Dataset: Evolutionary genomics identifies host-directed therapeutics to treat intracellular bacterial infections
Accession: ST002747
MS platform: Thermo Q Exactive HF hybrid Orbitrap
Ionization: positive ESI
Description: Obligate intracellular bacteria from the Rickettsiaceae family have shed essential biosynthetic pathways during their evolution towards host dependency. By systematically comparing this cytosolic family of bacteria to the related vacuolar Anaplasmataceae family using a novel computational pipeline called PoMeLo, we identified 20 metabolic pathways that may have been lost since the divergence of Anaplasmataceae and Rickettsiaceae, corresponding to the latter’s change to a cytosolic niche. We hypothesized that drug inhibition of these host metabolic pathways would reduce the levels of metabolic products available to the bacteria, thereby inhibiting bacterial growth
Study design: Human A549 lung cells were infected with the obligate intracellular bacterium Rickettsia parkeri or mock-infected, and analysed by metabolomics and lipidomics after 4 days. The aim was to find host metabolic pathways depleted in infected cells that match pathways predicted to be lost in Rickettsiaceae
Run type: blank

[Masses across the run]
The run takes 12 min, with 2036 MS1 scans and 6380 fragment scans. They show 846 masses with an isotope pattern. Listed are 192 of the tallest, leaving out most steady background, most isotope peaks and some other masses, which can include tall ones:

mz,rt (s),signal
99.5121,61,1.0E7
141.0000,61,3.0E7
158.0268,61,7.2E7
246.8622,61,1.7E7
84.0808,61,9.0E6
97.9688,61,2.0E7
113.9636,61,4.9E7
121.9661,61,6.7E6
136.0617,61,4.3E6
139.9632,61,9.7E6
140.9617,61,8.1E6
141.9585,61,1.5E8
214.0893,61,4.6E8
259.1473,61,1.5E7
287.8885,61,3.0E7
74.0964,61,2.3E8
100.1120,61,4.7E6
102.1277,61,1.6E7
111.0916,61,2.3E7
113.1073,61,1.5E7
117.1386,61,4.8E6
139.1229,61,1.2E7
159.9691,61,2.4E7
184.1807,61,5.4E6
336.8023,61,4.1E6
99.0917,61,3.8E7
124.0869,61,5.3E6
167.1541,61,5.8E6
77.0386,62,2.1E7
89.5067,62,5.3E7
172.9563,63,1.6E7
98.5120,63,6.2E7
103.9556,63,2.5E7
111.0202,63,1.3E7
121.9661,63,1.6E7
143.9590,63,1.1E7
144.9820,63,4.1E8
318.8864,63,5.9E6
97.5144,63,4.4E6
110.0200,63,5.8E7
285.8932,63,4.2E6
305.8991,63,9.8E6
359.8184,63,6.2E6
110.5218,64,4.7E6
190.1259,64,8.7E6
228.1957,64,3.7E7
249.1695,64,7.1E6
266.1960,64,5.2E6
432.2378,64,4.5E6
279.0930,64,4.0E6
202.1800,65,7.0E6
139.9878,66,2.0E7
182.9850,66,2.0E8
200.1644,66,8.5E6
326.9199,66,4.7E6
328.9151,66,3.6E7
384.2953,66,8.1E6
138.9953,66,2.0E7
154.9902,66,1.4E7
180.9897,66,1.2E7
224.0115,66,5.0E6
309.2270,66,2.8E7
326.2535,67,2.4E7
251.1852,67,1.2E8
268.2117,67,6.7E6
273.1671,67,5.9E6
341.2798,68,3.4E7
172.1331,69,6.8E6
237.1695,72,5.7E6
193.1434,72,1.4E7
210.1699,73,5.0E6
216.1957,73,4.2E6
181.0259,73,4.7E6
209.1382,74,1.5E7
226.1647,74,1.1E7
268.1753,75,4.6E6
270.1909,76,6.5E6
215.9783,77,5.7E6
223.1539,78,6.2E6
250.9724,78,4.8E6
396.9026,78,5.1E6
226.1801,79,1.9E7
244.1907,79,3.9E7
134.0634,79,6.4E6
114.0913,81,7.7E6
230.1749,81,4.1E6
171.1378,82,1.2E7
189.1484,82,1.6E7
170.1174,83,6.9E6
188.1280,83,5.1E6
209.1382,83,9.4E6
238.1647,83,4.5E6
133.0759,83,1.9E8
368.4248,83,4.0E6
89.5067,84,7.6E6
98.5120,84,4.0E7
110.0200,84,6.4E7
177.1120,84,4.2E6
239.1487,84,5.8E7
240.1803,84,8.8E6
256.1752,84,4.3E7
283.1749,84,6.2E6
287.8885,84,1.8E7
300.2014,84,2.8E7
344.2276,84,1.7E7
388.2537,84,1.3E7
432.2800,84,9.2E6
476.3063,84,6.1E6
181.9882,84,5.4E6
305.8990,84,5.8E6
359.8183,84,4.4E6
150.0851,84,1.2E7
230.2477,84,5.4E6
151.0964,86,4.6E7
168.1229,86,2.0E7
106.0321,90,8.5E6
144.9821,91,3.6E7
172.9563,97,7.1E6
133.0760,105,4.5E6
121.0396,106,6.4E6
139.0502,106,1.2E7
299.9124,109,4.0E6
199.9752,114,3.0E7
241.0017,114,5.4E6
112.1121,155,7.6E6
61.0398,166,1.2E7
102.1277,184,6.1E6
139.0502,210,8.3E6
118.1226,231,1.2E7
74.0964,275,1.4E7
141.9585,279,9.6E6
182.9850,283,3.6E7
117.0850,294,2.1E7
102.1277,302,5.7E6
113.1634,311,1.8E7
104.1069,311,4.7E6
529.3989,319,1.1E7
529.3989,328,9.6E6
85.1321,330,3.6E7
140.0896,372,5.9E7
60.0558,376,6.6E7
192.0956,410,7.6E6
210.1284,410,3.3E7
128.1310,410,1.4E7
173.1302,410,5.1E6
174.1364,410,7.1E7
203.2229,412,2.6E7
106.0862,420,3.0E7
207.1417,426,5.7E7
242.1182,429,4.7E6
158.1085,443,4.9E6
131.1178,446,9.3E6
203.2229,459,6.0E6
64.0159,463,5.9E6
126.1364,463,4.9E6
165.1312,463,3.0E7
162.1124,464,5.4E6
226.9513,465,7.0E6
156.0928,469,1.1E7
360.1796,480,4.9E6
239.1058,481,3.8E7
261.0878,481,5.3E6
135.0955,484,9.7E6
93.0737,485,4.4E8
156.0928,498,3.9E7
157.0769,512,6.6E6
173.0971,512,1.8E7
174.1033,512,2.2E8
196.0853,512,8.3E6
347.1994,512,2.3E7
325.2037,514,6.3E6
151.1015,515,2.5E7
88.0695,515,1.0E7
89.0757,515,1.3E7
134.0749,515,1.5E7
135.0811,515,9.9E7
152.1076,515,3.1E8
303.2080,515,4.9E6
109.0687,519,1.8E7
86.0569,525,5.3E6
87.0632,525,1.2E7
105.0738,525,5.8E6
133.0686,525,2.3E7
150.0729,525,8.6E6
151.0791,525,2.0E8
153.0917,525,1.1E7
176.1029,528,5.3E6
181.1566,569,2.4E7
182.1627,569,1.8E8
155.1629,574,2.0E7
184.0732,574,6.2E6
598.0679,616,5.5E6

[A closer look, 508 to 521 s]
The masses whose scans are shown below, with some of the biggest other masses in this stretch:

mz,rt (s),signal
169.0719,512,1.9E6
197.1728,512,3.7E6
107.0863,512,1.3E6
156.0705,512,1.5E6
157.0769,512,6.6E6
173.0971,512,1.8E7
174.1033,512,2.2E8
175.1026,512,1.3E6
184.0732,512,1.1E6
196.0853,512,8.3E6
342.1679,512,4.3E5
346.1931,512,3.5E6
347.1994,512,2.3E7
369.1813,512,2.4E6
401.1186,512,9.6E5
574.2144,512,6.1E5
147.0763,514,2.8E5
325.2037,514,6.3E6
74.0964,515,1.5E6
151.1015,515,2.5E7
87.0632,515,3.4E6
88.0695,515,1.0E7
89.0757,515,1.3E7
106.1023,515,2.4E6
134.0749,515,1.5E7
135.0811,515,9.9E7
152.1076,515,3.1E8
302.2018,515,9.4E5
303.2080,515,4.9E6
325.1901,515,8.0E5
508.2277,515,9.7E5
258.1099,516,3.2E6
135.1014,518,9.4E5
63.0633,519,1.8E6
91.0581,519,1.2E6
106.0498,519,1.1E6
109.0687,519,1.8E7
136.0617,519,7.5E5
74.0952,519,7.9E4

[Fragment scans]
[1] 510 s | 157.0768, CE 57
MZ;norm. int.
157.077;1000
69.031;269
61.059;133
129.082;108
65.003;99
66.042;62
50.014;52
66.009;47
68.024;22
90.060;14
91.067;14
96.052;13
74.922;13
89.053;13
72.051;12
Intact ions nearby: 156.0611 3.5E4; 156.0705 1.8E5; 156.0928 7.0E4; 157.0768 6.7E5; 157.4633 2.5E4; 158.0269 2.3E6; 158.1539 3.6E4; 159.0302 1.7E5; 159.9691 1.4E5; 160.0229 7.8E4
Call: Precursor loses CO to 129.082. No confident formula. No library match.

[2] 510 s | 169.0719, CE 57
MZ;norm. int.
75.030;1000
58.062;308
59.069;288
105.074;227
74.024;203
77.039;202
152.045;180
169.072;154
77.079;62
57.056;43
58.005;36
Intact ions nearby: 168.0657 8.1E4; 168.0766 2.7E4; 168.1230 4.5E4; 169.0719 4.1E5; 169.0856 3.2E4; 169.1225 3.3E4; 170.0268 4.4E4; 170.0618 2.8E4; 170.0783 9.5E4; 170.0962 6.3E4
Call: Tentative composition C6H9N4O2+. Estimated probability 0.89.
Peak assignments:
- m/z 74.024 C2H4NO2+ loss of C4H5N3
- m/z 152.045 C6H6N3O2+ loss of NH3
- m/z 169.072 precursor

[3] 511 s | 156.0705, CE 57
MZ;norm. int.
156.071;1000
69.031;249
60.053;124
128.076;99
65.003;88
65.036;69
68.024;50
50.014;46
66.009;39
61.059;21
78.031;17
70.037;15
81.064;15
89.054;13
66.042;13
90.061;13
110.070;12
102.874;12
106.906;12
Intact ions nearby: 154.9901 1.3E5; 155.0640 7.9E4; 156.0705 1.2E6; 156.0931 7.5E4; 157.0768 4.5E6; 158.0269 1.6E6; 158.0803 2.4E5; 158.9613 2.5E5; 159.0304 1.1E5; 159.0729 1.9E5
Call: Precursor loses CO to 128.076. No confident formula. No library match.

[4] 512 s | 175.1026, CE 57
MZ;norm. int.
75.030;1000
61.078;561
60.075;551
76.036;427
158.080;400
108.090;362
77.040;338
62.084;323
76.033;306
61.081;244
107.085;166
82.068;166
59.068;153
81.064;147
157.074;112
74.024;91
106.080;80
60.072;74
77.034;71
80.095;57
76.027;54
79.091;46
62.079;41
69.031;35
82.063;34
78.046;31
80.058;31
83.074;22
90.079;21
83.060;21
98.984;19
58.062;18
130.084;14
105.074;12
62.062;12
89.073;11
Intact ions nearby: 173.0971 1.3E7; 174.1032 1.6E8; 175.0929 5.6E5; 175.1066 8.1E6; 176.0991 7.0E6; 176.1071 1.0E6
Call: No confident formula. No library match. The spectrum may be mixed.

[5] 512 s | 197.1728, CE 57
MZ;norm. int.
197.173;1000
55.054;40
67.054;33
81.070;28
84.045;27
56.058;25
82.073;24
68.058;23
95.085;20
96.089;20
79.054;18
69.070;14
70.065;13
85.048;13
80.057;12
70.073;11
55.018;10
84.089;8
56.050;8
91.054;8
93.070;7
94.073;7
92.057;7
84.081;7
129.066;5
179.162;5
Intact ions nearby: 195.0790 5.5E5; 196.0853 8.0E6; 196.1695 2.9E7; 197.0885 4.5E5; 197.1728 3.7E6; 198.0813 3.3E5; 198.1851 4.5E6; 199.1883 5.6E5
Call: C12H22NO+; most likely C12H21NO as [M+H]+. No structure assigned. The selected precursor is its M+1 isotope peak. Estimated probability 0.70.

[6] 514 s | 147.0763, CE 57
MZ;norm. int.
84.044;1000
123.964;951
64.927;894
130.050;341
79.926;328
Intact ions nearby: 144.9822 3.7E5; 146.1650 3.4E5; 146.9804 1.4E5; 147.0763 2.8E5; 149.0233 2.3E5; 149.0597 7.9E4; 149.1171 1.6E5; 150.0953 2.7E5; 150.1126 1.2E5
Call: C5H11N2O3+; most likely C5H10N2O3 as [M+H]+. No structure assigned. Some main peaks are unassigned, so the spectrum may be mixed.

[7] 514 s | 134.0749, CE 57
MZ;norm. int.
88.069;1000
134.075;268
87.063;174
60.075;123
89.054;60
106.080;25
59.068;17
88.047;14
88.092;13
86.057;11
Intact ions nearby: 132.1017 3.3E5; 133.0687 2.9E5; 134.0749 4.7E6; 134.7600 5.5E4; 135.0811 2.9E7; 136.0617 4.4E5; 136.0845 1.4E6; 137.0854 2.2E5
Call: Precursor loses CH2O2 to 88.069, C2H2O3 to 60.075. No confident formula. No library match.

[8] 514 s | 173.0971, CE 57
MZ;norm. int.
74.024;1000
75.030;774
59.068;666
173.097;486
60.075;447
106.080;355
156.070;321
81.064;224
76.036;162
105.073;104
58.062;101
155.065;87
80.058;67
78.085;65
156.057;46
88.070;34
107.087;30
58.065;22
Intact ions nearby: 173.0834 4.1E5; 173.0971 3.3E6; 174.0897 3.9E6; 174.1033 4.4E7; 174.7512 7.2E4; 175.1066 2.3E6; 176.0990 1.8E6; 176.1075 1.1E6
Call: Precursor loses NH3 to 156.070. No confident formula. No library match.

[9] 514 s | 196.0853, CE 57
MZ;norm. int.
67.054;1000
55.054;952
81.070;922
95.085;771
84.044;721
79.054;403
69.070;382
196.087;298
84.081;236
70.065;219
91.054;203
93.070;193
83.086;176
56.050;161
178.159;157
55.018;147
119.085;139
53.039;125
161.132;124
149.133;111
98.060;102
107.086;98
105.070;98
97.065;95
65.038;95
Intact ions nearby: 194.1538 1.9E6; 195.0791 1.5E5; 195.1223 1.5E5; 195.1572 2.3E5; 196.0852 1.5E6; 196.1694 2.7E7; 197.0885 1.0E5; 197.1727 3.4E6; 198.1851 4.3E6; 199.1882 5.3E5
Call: Low-mass fragments fit 119.085 C9H11+, 105.070 C8H9+, 93.070 C7H9+, 91.054 C7H7+, 84.081 C5H10N+, 79.054 C6H7+, 70.065 C4H8N+, 67.054 C5H7+, 65.038 C5H5+, 56.050 C3H6N+, 55.054 C4H7+, 53.039 C4H5+. Commonly read as 91.054 (benzyl or tropylium), 84.081 (lysine or pipecolate immonium), 70.065 (proline immonium), though other structures fit. No confident formula. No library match. The spectrum may be mixed.

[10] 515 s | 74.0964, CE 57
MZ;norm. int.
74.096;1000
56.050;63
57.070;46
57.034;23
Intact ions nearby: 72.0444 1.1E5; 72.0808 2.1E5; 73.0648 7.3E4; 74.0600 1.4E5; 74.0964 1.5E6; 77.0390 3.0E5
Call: Tentative composition C4H12N+. Possibly formed in the source.

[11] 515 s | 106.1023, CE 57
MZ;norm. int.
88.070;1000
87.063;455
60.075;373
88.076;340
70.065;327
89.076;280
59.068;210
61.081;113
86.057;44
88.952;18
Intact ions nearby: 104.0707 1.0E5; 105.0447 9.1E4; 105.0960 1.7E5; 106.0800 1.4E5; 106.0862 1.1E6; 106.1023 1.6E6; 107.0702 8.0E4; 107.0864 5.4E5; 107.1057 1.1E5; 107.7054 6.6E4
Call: No confident formula. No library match.

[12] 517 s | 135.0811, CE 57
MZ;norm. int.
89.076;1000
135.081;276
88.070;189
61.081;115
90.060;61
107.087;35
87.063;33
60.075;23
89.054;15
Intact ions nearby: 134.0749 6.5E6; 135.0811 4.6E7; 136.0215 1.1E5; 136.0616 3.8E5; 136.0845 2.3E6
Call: Precursor loses CH2O2 to 89.076, C2H2O3 to 61.081. No confident formula. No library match.

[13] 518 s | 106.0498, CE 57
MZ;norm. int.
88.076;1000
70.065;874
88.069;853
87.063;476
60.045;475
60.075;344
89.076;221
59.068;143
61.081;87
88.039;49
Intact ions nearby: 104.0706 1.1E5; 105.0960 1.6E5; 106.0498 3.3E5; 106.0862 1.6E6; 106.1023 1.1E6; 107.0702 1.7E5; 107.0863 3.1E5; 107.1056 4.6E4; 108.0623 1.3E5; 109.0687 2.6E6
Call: C3H8NO3+; most likely C3H7NO3 as [M+H]+. No structure assigned. Some main peaks are unassigned, so the spectrum may be mixed. The spectrum may be mixed.

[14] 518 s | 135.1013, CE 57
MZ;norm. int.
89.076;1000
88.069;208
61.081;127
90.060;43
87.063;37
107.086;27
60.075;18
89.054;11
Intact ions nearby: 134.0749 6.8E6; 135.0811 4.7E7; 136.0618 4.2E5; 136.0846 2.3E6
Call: C6H15O3+; most likely C6H14O3 as [M+H]+. No structure assigned. Some main peaks are unassigned, so the spectrum may be mixed. The spectrum may be mixed.

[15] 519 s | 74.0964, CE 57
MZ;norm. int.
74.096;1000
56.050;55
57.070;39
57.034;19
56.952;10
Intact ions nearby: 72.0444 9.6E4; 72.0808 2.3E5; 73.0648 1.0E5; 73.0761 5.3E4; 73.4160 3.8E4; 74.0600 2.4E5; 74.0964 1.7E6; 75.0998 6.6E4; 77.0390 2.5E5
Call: The ion is C4H12N+. Possibly formed in the source.

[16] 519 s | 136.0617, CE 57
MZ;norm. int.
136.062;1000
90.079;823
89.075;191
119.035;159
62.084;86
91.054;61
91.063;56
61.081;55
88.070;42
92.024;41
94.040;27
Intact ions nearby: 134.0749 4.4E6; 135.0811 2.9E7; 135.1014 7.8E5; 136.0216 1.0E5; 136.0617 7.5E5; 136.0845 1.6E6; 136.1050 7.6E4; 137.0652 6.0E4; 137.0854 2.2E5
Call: Tentative composition C5H6N5+. The spectrum may be mixed.

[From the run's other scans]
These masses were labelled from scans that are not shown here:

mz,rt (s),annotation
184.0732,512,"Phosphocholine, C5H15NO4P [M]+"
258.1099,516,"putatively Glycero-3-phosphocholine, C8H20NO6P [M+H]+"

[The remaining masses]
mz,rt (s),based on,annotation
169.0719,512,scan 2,tentatively C6H9N4O2+
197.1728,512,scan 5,perhaps an isotope peak of C12H22NO+
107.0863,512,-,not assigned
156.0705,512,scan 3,not assigned
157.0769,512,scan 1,not assigned
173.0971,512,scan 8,not assigned
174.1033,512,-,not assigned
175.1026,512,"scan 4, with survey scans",probably an isotope peak of 174.1033
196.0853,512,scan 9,not assigned
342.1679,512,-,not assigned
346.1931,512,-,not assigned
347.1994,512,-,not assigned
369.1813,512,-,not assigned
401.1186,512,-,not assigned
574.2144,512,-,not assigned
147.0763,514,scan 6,probably C5H10N2O3 [M+H]+ (the spectrum may be mixed)
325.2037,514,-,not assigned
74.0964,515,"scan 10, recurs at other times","tentatively C4H12N+ (perhaps background, or a peak's tail)"
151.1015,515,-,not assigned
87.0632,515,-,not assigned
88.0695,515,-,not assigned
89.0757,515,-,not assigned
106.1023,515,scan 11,not assigned
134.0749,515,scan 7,not assigned
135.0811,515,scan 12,not assigned
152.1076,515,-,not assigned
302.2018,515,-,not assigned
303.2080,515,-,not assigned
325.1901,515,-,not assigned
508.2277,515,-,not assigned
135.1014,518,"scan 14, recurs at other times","probably C6H14O3 [M+H]+ (the spectrum may be mixed) (perhaps background, or a peak's tail)"
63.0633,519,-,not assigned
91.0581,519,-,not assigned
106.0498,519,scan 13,probably C3H7NO3 [M+H]+ (the spectrum may be mixed)
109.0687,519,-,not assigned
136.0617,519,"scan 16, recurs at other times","tentatively C5H6N5+ (the spectrum may be mixed) (perhaps background, or a peak's tail)"
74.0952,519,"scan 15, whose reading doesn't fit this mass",not assigned